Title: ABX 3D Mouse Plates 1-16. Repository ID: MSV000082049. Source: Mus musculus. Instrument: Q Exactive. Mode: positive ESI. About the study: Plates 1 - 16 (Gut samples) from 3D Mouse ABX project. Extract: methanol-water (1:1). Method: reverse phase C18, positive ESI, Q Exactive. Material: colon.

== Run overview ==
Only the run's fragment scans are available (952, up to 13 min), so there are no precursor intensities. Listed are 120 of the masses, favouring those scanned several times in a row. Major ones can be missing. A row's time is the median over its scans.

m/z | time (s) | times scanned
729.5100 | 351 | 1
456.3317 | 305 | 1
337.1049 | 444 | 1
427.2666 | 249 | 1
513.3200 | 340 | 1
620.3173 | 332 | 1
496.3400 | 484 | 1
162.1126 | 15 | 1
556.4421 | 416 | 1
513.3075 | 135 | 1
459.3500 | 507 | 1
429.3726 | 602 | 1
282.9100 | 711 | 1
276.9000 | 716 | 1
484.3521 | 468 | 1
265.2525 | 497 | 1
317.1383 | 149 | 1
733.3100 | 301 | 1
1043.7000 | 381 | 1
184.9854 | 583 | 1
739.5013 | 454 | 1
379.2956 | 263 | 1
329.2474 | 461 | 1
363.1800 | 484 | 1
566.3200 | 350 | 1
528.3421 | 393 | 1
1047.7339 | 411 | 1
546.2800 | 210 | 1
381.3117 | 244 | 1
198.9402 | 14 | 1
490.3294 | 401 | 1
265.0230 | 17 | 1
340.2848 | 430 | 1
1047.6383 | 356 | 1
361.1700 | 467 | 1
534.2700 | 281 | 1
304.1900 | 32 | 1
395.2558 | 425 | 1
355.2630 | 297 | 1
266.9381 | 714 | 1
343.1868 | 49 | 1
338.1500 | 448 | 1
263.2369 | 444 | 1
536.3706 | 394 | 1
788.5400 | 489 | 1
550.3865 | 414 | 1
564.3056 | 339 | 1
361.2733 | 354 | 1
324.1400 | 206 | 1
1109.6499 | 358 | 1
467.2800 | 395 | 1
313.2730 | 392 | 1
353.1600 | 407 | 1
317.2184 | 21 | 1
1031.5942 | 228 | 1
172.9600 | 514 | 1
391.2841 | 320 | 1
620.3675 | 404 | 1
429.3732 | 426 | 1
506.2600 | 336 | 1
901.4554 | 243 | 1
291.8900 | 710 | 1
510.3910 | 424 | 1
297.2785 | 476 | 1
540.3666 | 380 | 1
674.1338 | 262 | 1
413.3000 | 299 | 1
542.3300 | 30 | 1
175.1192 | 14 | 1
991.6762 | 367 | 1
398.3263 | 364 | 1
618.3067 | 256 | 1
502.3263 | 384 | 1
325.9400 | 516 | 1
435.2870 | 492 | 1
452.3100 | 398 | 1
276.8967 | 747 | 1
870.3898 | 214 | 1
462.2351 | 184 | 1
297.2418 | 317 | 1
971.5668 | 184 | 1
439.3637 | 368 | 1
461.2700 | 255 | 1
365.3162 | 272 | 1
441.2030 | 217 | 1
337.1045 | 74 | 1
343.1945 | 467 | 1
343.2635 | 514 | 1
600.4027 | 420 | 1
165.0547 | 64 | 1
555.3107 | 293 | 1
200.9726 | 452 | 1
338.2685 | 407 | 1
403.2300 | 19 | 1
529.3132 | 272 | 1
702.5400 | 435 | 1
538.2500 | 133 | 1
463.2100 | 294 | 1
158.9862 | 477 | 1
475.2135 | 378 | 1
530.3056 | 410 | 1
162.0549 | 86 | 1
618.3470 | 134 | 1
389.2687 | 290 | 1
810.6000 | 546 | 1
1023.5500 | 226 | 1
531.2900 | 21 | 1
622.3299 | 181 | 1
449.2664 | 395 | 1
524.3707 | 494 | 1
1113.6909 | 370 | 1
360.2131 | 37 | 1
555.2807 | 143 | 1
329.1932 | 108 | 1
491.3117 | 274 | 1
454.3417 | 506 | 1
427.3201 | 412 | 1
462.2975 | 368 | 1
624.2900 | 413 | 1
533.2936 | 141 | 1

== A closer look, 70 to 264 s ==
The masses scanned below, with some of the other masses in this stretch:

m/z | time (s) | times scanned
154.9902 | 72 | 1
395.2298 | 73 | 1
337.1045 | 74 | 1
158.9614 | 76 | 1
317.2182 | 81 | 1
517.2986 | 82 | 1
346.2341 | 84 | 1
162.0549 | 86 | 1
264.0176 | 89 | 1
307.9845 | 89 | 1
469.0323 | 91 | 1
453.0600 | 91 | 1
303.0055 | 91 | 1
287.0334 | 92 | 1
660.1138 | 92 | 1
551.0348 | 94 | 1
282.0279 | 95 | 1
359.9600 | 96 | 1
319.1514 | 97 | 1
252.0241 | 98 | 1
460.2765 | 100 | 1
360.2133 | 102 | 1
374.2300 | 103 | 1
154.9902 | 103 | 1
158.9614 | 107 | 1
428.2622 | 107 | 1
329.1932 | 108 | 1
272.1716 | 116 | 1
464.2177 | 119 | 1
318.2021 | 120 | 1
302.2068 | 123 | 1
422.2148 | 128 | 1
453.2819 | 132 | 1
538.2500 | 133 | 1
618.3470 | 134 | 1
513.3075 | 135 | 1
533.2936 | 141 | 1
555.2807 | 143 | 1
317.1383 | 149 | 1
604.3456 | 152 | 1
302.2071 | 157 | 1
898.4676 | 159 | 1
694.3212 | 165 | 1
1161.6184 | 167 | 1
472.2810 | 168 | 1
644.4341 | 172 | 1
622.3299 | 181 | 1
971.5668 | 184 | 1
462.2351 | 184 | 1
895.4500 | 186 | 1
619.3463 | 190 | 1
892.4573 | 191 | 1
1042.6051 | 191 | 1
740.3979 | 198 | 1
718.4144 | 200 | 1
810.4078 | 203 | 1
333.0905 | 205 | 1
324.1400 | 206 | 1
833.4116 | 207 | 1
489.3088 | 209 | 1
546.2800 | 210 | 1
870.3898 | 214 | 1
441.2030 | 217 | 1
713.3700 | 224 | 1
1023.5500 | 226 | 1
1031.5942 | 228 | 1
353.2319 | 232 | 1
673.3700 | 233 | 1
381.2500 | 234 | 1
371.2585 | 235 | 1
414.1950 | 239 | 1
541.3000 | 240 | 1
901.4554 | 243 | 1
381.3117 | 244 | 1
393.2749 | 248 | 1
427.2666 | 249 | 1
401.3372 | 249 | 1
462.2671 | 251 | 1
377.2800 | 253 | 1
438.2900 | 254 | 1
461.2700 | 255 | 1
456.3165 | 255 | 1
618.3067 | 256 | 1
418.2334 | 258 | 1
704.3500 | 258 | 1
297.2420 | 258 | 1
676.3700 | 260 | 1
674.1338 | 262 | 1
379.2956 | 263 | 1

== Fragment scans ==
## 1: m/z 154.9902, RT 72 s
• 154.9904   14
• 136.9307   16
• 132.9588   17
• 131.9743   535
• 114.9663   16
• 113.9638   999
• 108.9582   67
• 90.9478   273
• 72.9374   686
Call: Reads as inorganic or metal-containing ion.

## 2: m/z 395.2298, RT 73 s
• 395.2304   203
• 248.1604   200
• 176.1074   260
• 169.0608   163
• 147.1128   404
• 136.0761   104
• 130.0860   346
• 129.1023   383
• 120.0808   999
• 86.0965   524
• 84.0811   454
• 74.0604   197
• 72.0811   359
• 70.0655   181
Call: Ion C19H31N4O5+, likely [M+H]+ of C19H30N4O5; structure open. Likely class: Polypeptides.
Fragment ions: 70.0655: C4H8N+; 72.0811: C4H10N+; 74.0604: C3H8NO+; 84.0811: C5H10N+; 86.0965: C5H12N+; 120.0808: C8H10N+; 129.1023: C6H13N2O+; 130.0860: C6H12NO2+; 136.0761: C8H10NO+; 147.1128: C6H15N2O2+; 169.0608: C7H9N2O3+; 176.1074: C11H14NO+; 248.1604: C10H22N3O4+; 395.2304: precursor
Chance of each structure for C19H30N4O5 [M+H]+: 11% FTK, CC(O)C(NC(=O)C(N)Cc1ccccc1)C(=O)NC(CCCCN)C(=O)O; 5% threonylphenylalanyllysine, CC(O)C(N)C(=O)NC(Cc1ccccc1)C(=O)NC(CCCCN)C(=O)O; 84% none of these

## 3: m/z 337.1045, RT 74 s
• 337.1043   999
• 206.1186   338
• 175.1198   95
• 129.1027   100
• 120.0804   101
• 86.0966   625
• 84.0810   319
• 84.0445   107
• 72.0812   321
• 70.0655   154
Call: By mass alone: 129.1027 C6H13N2O+, 120.0804 C8H10N+, 86.0966 C5H12N+, 84.0810 C5H10N+, 84.0445 C4H6NO+, 72.0812 C4H10N+, 70.0655 C4H8N+. Possible markers: 120.0804 (phenylalanine immonium), 86.0966 (leucine or isoleucine immonium), 84.0810 (lysine or pipecolate immonium).

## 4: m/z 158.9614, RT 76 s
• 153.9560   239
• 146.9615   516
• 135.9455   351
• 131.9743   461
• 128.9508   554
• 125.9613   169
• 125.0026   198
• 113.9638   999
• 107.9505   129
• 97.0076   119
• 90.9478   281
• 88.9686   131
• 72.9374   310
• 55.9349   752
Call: Reads as salt cluster ion.

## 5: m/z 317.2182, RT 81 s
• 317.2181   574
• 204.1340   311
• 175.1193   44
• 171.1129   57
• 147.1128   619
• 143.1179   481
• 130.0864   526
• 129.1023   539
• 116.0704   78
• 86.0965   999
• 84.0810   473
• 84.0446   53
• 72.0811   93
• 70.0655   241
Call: Ion C14H29N4O4+, likely [M+H]+ of C14H28N4O4; structure open. Likely class: Polypeptides.
Fragment ions: 70.0655: C4H8N+; 72.0811: C4H10N+; 84.0446: C4H6NO+; 84.0810: C5H10N+; 86.0965: C5H12N+; 116.0704: C5H10NO2+; 129.1023: C6H13N2O+; 130.0864: C6H12NO2+; 143.1179: C7H15N2O+; 147.1128: C6H15N2O2+; 171.1129: C8H15N2O2+; 175.1193: C6H15N4O2+; 204.1340: C8H18N3O3+; 317.2181: precursor
Chance of each structure for C14H28N4O4 [M+H]+: 15% leucylglycyllysine, CC(C)CC(N)C(=O)NCC(=O)NC(CCCCN)C(=O)O; 6% isoleucylglycyllysine, CCC(C)C(N)C(=O)NCC(=O)NC(CCCCN)C(=O)O; 79% none of these

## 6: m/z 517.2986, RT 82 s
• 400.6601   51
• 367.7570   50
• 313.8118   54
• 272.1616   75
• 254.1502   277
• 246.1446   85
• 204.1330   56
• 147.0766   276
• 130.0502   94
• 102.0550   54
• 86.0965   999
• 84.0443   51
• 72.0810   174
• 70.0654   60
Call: Ion formula probably C22H41N6O8+.
Fragment ions: 70.0654: C4H8N+; 72.0810: C4H10N+; 84.0443: C4H6NO+; 86.0965: C5H12N+; 102.0550: C4H8NO2+; 130.0502: C5H8NO3+; 147.0766: C5H11N2O3+; 246.1446: C10H20N3O4+; 254.1502: C12H20N3O3+; 272.1616: C12H22N3O4+

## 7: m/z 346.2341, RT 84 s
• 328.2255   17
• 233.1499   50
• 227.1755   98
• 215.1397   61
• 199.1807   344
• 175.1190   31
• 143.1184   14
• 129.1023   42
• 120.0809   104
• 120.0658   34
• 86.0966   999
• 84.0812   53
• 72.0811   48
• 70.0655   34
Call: Tentatively Leu-Leu-Thr, CC(C)CC(N)C(=O)NC(CC(C)C)C(=O)NC(C(=O)O)C(C)O or a related isomer (C16H31N3O5, [M+H]+). Likely class: Polypeptides.
Fragment ions: 72.0811: C4H10N+; 84.0812: C5H10N+; 86.0966: C5H12N+; 120.0809: C8H10N+; 129.1023: C6H13N2O+; 199.1807: C11H23N2O+; 215.1397: C10H19N2O3+; 227.1755: C12H23N2O2+; 233.1499: C10H21N2O4+

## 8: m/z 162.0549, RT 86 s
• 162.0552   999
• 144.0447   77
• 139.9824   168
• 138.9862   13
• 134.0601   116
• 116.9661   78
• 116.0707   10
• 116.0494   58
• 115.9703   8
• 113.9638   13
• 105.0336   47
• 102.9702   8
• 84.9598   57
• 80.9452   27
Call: Ion C9H8NO2+, likely [M+H]+ of C9H7NO2; structure open.

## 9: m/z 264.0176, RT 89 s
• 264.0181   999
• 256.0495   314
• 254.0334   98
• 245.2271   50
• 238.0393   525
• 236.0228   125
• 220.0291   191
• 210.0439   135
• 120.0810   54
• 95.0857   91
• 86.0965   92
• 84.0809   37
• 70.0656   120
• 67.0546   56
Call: Mass differences fit CO to 236.0228, CO2 to 220.0291. By mass alone: 70.0656 C4H8N+, 67.0546 C5H7+. Possible markers: 70.0656 (proline immonium).

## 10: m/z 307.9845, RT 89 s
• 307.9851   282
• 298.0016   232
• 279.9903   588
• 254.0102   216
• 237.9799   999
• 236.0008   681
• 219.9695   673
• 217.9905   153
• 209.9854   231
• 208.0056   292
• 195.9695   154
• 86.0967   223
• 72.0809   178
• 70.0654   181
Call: Reads as iron adduct ion (FeC11H10NO6+).

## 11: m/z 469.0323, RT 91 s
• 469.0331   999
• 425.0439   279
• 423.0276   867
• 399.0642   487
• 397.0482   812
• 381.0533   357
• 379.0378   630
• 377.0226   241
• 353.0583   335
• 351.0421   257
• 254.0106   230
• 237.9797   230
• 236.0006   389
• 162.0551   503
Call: Mass differences fit CO2 to 425.0439, CH2O2 to 423.0276.

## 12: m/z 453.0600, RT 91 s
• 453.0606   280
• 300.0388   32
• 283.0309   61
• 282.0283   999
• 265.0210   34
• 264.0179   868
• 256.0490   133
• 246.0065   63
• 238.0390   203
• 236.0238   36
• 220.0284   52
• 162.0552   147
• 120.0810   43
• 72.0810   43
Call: Tentative formulas, best first: C18H17N2O10S+, score 0.73. The first would be C18H16N2O10S as [M+H]+. Under C18H17N2O10S+: assigned product ions: 282.0283 C8H12NO8S+, 264.0179 C8H10NO7S+, 246.0065 C8H8NO6S+, 220.0284 C7H10NO5S+, 162.0552 C9H8NO2+, 120.0810 C8H10N+, 72.0810 C4H10N+.

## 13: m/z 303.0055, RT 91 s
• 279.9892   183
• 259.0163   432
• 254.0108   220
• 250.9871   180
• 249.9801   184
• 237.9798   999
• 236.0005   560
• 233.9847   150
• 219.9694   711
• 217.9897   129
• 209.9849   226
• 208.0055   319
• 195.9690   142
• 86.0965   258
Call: Reads as iron adduct ion (FeC12H11N2O4+).

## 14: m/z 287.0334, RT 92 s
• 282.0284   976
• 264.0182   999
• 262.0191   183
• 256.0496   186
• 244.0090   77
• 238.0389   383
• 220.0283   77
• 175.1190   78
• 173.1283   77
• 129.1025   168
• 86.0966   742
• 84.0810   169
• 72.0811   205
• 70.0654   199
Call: By mass alone: 86.0966 C5H12N+, 84.0810 C5H10N+, 72.0811 C4H10N+, 70.0654 C4H8N+. Possible markers: 86.0966 (leucine or isoleucine immonium), 84.0810 (lysine or pipecolate immonium), 70.0654 (proline immonium).

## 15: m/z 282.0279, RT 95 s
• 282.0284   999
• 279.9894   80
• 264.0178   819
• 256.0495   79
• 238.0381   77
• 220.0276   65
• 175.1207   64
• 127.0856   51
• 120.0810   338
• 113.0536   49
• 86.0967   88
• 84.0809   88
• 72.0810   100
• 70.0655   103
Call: Mass differences fit H2O to 264.0178. Tentative formulas, best first: C8H12NO8S+, score 0.89. The first would be C8H11NO8S as [M+H]+. Under C8H12NO8S+: fragment formulas: 264.0178 C8H10NO7S+, 238.0381 C7H12NO6S+, 220.0276 C7H10NO5S+, 86.0967 C5H12N+, 84.0809 C5H10N+, 72.0810 C4H10N+, 70.0655 C4H8N+.

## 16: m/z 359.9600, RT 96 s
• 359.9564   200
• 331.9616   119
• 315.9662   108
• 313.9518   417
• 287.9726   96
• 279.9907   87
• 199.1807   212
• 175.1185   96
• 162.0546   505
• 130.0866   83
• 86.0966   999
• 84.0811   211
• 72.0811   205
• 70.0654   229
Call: By mass alone: 130.0866 C6H12NO2+, 86.0966 C5H12N+, 84.0811 C5H10N+, 72.0811 C4H10N+, 70.0654 C4H8N+. Possible markers: 86.0966 (leucine or isoleucine immonium), 84.0811 (lysine or pipecolate immonium), 70.0654 (proline immonium).

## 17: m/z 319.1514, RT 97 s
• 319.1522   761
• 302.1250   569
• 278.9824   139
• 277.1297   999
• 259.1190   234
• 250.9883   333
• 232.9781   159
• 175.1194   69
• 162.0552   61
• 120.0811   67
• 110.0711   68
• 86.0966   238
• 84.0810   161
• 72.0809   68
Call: Ion formula probably C14H19N6O3+. A better scan would help confirm this.
Fragment ions: 72.0809: C4H10N+; 84.0810: C5H10N+; 86.0966: C5H12N+; 110.0711: C5H8N3+; 120.0811: C8H10N+; 162.0552: C9H8NO2+; 175.1194: C6H15N4O2+; 259.1190: C13H15N4O2+; 277.1297: C13H17N4O3+; 302.1250: C14H16N5O3+; 319.1522: precursor

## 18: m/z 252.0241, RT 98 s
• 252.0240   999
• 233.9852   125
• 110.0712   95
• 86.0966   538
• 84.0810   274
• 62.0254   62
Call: Tentative formulas, best first: C5H12NNaO7P+, score 0.62. The first would be C5H12NO7P as [M+Na]+.

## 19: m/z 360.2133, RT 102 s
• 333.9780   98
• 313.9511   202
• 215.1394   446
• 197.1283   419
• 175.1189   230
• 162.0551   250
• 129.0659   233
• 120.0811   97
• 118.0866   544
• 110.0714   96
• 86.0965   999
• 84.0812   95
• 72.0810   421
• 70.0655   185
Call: Ion C16H30N3O6+, likely [M+H]+ of C16H29N3O6; structure open. A better scan would help confirm this.
Fragment ions: 70.0655: C4H8N+; 72.0810: C4H10N+; 84.0812: C5H10N+; 86.0965: C5H12N+; 110.0714: C5H8N3+; 118.0866: C5H12NO2+; 120.0811: C8H10N+; 129.0659: C5H9N2O2+; 162.0551: C9H8NO2+; 197.1283: C10H17N2O2+; 215.1394: C10H19N2O3+
Chance of each structure for C16H29N3O6 [M+H]+: 28% Glu-Ile-Val, CCC(C)C(NC(=O)C(N)CCC(=O)O)C(=O)NC(C(=O)O)C(C)C; 7% Glu-Leu-Val, CC(C)CC(NC(=O)C(N)CCC(=O)O)C(=O)NC(C(=O)O)C(C)C; 65% none of these

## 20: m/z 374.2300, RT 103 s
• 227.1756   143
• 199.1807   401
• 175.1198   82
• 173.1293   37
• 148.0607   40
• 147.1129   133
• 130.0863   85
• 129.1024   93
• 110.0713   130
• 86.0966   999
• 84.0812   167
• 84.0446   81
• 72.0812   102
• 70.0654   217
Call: Tentatively Ile-Ile-Glu, CCC(C)C(N)C(=O)NC(C(=O)NC(CCC(=O)O)C(=O)O)C(C)CC or a related isomer (C17H31N3O6, [M+H]+).
Fragment ions: 70.0654: C4H8N+; 72.0812: C4H10N+; 84.0446: C4H6NO+; 84.0812: C5H10N+; 86.0966: C5H12N+; 110.0713: C5H8N3+; 129.1024: C6H13N2O+; 130.0863: C6H12NO2+; 147.1129: C6H15N2O2+; 148.0607: C5H10NO4+; 199.1807: C11H23N2O+; 227.1756: C12H23N2O2+
Chance of each structure for C17H31N3O6 [M+H]+: 16% Ile-Ile-Glu, CCC(C)C(N)C(=O)NC(C(=O)NC(CCC(=O)O)C(=O)O)C(C)CC; 10% Leu-Leu-Glu, CC(C)CC(N)C(=O)NC(CC(C)C)C(=O)NC(CCC(=O)O)C(=O)O; 7% Ile-Leu-Glu, CCC(C)C(N)C(=O)NC(CC(C)C)C(=O)NC(CCC(=O)O)C(=O)O; 5% Leu-Ile-Glu, CCC(C)C(NC(=O)C(N)CC(C)C)C(=O)NC(CCC(=O)O)C(=O)O; 62% none of these

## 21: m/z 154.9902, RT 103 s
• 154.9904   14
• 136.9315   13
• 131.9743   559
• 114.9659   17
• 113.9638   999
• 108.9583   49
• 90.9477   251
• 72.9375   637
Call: Reads as inorganic or metal-containing ion.

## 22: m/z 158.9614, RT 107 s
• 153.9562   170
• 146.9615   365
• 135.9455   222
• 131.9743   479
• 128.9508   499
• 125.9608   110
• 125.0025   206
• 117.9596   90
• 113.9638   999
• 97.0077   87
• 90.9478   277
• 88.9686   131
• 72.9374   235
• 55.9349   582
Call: Reads as salt cluster ion.

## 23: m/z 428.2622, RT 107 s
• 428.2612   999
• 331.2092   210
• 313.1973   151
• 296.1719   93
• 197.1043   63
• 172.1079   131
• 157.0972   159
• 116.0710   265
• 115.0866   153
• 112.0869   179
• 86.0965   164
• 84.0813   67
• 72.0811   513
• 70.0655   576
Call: Ion C18H34N7O5+, likely [M+H]+ of C18H33N7O5; structure open.
Fragment ions: 70.0655: C4H8N+; 72.0811: C4H10N+; 84.0813: C5H10N+; 86.0965: C5H12N+; 112.0869: C5H10N3+; 115.0866: C5H11N2O+; 116.0710: C5H10NO2+; 157.0972: C7H13N2O2+; 172.1079: C7H14N3O2+; 197.1043: C8H13N4O2+; 296.1719: C13H22N5O3+; 331.2092: C13H27N6O4+; 428.2612: precursor
Chance of each structure for C18H33N7O5 [M+H]+: 10% CC(C)C(N)C(=O)NCC(=O)NC(CCCNC(=N)N)C(=O)N1CCCC1C(=O)O (in silico); 90% none of these

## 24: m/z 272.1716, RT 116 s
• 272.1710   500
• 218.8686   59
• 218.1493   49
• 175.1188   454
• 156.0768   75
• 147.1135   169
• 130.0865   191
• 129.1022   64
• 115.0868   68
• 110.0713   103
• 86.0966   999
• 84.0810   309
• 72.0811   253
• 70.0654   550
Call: Tentatively Prolylarginine, N=C(N)NCCCC(NC(=O)C1CCCN1)C(=O)O or a related isomer (C11H21N5O3, [M+H]+). A better scan would help confirm this.
Fragment ions: 70.0654: C4H8N+; 72.0811: C4H10N+; 84.0810: C5H10N+; 86.0966: C5H12N+; 110.0713: C5H8N3+; 115.0868: C5H11N2O+; 129.1022: C6H13N2O+; 130.0865: C6H12NO2+; 147.1135: C6H15N2O2+; 156.0768: C6H10N3O2+; 175.1188: C6H15N4O2+; 218.1493: C9H20N3O3+; 272.1710: precursor

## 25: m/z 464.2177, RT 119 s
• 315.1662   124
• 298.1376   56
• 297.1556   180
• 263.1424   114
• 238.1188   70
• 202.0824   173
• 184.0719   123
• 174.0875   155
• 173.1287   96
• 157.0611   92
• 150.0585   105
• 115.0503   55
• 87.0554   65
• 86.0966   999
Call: Ion C18H34N5O7S+, likely [M+H]+ of C18H33N5O7S; structure open.
Fragment ions: 86.0966: C5H12N+; 87.0554: C3H7N2O+; 115.0503: C4H7N2O2+; 150.0585: C5H12NO2S+; 157.0611: C6H9N2O3+; 173.1287: C8H17N2O2+; 174.0875: C6H12N3O3+; 184.0719: C7H10N3O3+; 202.0824: C7H12N3O4+; 238.1188: C11H16N3O3+; 263.1424: C11H23N2O3S+; 297.1556: C13H21N4O4+; 298.1376: C17H20N3S+; 315.1662: C13H23N4O5+
Chance of each structure for C18H33N5O7S [M+H]+: 10% CCC(C)C(NC(=O)C(CO)NC(=O)C(N)CC(N)=O)C(=O)NC(CCSC)C(=O)O (in silico); 6% CSCCC(NC(=O)C(CC(C)C)NC(=O)C(CO)NC(=O)C(N)CC(N)=O)C(=O)O (in silico); 84% none of these

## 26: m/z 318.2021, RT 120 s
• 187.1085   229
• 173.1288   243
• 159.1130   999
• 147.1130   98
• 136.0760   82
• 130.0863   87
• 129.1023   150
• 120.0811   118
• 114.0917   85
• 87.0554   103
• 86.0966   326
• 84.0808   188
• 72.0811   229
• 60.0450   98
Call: Ion C14H28N3O5+, likely [M+H]+ of C14H27N3O5; structure open.
Fragment ions: 60.0450: C2H6NO+; 72.0811: C4H10N+; 84.0808: C5H10N+; 86.0966: C5H12N+; 87.0554: C3H7N2O+; 114.0917: C6H12NO+; 120.0811: C8H10N+; 129.1023: C6H13N2O+; 130.0863: C6H12NO2+; 136.0760: C8H10NO+; 147.1130: C6H15N2O2+; 159.1130: C7H15N2O2+; 173.1288: C8H17N2O2+; 187.1085: C8H15N2O3+
Chance of each structure for C14H27N3O5 [M+H]+: 20% Ser-Val-Ile, CCC(C)C(NC(=O)C(NC(=O)C(N)CO)C(C)C)C(=O)O; 15% Ser-Val-Leu, CC(C)CC(NC(=O)C(NC(=O)C(N)CO)C(C)C)C(=O)O; 7% Ser-Leu-Val, CC(C)CC(NC(=O)C(N)CO)C(=O)NC(C(=O)O)C(C)C; 58% none of these

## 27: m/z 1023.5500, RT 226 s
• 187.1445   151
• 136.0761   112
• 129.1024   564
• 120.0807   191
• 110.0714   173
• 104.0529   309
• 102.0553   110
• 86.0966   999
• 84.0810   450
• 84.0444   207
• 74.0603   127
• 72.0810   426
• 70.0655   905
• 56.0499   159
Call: By mass alone: 136.0761 C8H10NO+, 129.1024 C6H13N2O+, 120.0807 C8H10N+, 110.0714 C5H8N3+, 102.0553 C4H8NO2+, 86.0966 C5H12N+, 84.0810 C5H10N+, 84.0444 C4H6NO+, 74.0603 C3H8NO+, 72.0810 C4H10N+, 70.0655 C4H8N+, 56.0499 C3H6N+. Possible markers: 120.0807 (phenylalanine immonium), 110.0714 (histidine immonium), 86.0966 (leucine or isoleucine immonium).

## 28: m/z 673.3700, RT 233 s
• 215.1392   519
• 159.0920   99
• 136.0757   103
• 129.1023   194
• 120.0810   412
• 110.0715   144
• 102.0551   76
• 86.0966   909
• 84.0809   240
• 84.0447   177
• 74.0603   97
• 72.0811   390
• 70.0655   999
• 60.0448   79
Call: By mass alone: 159.0920 C10H11N2+, 136.0757 C8H10NO+, 129.1023 C6H13N2O+, 120.0810 C8H10N+, 110.0715 C5H8N3+, 102.0551 C4H8NO2+, 86.0966 C5H12N+, 84.0809 C5H10N+, 84.0447 C4H6NO+, 74.0603 C3H8NO+, 72.0811 C4H10N+, 70.0655 C4H8N+, 60.0448 C2H6NO+. Possible markers: 120.0810 (phenylalanine immonium), 86.0966 (leucine or isoleucine immonium), 84.0809 (lysine or pipecolate immonium). Tentative formulas, best first: C36H53N2O10+, score 0.15.

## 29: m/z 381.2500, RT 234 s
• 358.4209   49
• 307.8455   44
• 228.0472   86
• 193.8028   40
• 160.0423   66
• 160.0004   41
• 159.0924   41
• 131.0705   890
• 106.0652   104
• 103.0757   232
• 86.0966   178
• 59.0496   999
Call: By mass alone: 131.0705 C6H11O3+, 106.0652 C7H8N+, 103.0757 C5H11O2+, 86.0966 C5H12N+, 59.0496 C3H7O+. Possible markers: 86.0966 (leucine or isoleucine immonium). Tentative formulas, best first: C19H33N4O4+, score 0.43.

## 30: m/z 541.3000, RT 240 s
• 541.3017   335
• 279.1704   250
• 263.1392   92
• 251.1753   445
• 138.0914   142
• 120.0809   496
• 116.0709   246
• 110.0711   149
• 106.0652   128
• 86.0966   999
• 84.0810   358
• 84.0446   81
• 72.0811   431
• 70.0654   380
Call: Ion formula probably C29H41N4O6+. A better scan would help confirm this.
Fragment ions: 70.0654: C4H8N+; 72.0811: C4H10N+; 84.0446: C4H6NO+; 84.0810: C5H10N+; 86.0966: C5H12N+; 106.0652: C7H8N+; 110.0711: C5H8N3+; 116.0709: C5H10NO2+; 120.0809: C8H10N+; 138.0914: C8H12NO+; 251.1753: C14H23N2O2+; 263.1392: C14H19N2O3+; 279.1704: C15H23N2O3+; 541.3017: precursor

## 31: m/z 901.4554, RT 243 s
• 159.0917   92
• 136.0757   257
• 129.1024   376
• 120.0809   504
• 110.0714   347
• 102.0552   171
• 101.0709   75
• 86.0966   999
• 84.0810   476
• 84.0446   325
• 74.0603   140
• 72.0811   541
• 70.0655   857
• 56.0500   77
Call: Ion formula probably C47H62N7O11+. The selected precursor is its M+1 isotope peak.

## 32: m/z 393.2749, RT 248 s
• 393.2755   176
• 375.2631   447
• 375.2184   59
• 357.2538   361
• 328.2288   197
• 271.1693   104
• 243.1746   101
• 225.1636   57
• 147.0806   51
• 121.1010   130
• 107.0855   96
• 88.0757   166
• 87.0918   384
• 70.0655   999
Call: Ion C22H37N2O4+, likely [M+H]+ of C22H36N2O4; structure open.
Fragment ions: 70.0655: C4H8N+; 87.0918: C4H11N2+; 88.0757: C4H10NO+; 107.0855: C8H11+; 121.1010: C9H13+; 147.0806: C10H11O+; 243.1746: C17H23O+; 357.2538: C22H33N2O2+; 393.2755: precursor

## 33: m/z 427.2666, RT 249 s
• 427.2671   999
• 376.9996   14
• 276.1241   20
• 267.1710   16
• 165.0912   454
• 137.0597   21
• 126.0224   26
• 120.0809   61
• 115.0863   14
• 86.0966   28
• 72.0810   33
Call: By mass alone: 120.0809 C8H10N+, 86.0966 C5H12N+, 72.0810 C4H10N+.

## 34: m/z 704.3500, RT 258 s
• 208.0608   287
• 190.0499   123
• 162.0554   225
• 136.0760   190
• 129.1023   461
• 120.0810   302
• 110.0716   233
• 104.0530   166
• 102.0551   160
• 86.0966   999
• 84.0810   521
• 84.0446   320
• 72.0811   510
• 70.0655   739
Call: By mass alone: 136.0760 C8H10NO+, 129.1023 C6H13N2O+, 120.0810 C8H10N+, 110.0716 C5H8N3+, 102.0551 C4H8NO2+, 86.0966 C5H12N+, 84.0810 C5H10N+, 84.0446 C4H6NO+, 72.0811 C4H10N+, 70.0655 C4H8N+. Possible markers: 136.0760 (tyrosine immonium), 120.0810 (phenylalanine immonium), 110.0716 (histidine immonium).

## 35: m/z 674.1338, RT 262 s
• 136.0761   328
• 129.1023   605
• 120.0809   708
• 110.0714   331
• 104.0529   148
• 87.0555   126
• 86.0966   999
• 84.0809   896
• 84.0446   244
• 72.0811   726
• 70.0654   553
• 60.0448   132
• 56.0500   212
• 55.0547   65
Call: By mass alone: 136.0761 C8H10NO+, 129.1023 C6H13N2O+, 120.0809 C8H10N+, 110.0714 C5H8N3+, 87.0555 C3H7N2O+, 86.0966 C5H12N+, 84.0809 C5H10N+, 84.0446 C4H6NO+, 72.0811 C4H10N+, 70.0654 C4H8N+, 60.0448 C2H6NO+, 56.0500 C3H6N+, 55.0547 C4H7+. Possible markers: 136.0761 (tyrosine immonium), 120.0809 (phenylalanine immonium), 110.0714 (histidine immonium).

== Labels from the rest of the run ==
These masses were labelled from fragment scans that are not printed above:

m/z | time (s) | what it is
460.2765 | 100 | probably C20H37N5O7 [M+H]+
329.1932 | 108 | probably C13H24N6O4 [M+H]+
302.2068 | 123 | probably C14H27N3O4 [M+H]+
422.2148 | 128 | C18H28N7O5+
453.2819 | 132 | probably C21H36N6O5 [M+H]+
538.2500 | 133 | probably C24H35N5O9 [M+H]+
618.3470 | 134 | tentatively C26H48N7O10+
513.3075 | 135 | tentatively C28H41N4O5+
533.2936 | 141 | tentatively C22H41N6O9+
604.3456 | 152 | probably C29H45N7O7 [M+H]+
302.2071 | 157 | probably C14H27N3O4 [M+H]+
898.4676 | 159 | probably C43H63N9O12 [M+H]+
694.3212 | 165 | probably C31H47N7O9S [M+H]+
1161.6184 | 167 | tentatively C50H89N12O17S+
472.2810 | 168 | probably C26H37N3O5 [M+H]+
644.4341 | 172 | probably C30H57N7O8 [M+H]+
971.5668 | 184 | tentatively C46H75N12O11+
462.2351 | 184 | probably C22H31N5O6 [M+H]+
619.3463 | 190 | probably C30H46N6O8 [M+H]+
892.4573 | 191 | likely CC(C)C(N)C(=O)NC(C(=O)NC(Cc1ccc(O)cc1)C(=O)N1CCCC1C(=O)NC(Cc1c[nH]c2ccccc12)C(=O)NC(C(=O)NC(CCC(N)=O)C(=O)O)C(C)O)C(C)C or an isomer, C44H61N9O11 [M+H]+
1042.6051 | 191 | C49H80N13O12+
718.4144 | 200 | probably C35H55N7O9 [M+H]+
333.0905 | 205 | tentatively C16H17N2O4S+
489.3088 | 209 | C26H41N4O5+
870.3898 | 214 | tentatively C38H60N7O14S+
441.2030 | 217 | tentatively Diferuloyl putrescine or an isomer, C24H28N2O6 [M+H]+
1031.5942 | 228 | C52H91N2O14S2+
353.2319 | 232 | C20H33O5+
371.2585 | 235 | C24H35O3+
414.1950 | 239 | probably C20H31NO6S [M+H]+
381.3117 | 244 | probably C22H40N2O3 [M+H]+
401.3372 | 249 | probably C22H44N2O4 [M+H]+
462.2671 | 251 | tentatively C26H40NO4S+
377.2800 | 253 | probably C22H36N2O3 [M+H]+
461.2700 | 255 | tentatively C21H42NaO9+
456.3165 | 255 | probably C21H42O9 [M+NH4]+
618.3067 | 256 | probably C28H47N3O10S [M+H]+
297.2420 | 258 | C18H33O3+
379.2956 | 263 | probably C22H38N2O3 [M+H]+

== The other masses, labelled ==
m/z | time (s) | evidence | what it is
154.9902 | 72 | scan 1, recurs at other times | probably an inorganic or metal-containing ion (perhaps background, or a peak's tail)
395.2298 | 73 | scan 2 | probably C19H30N4O5 [M+H]+
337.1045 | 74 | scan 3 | unknown
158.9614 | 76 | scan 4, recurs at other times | probably a salt cluster ion (perhaps background, or a peak's tail)
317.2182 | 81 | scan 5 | probably C14H28N4O4 [M+H]+
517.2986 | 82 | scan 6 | tentatively C22H41N6O8+
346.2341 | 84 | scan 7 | tentatively Leu-Leu-Thr or an isomer, C16H31N3O5 [M+H]+
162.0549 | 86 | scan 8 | probably C9H7NO2 [M+H]+
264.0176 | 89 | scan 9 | unknown
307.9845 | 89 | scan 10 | probably an iron adduct ion
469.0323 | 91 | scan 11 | unknown
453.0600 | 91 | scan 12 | unknown
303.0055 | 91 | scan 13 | probably an iron adduct ion
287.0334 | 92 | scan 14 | unknown
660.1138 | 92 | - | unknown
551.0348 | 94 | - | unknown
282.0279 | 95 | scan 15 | unknown
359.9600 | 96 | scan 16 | unknown
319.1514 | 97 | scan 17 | tentatively C14H19N6O3+
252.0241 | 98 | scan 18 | unknown
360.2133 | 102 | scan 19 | probably C16H29N3O6 [M+H]+
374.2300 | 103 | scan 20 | tentatively Ile-Ile-Glu or an isomer, C17H31N3O6 [M+H]+
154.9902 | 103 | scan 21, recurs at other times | probably an inorganic or metal-containing ion (perhaps background, or a peak's tail)
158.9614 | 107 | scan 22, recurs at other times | probably a salt cluster ion (perhaps background, or a peak's tail)
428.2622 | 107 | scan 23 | probably C18H33N7O5 [M+H]+
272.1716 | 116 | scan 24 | tentatively Prolylarginine or an isomer, C11H21N5O3 [M+H]+
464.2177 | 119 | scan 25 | probably C18H33N5O7S [M+H]+
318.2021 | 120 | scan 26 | probably C14H27N3O5 [M+H]+
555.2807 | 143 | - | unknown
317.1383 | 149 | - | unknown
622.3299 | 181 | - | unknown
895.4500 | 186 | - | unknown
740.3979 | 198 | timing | probably [M+Na]+ of the molecule that gives 718.4144 (C35H55N7O9)
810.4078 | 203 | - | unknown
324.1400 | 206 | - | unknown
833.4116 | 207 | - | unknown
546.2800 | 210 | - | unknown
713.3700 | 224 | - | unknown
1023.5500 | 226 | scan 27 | unknown
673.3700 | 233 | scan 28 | unknown
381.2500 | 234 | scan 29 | unknown
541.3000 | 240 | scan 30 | tentatively C29H41N4O6+
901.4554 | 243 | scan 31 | perhaps an isotope peak of C47H62N7O11+
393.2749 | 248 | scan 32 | probably C22H36N2O4 [M+H]+
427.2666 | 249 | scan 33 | unknown
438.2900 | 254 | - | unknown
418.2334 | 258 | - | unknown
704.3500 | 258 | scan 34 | unknown
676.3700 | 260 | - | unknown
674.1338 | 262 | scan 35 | unknown

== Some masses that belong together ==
- At 200 s, 2 masses probably come from one molecule, C35H55N7O9: 718.4144 [M+H]+ and 740.3979 [M+Na]+.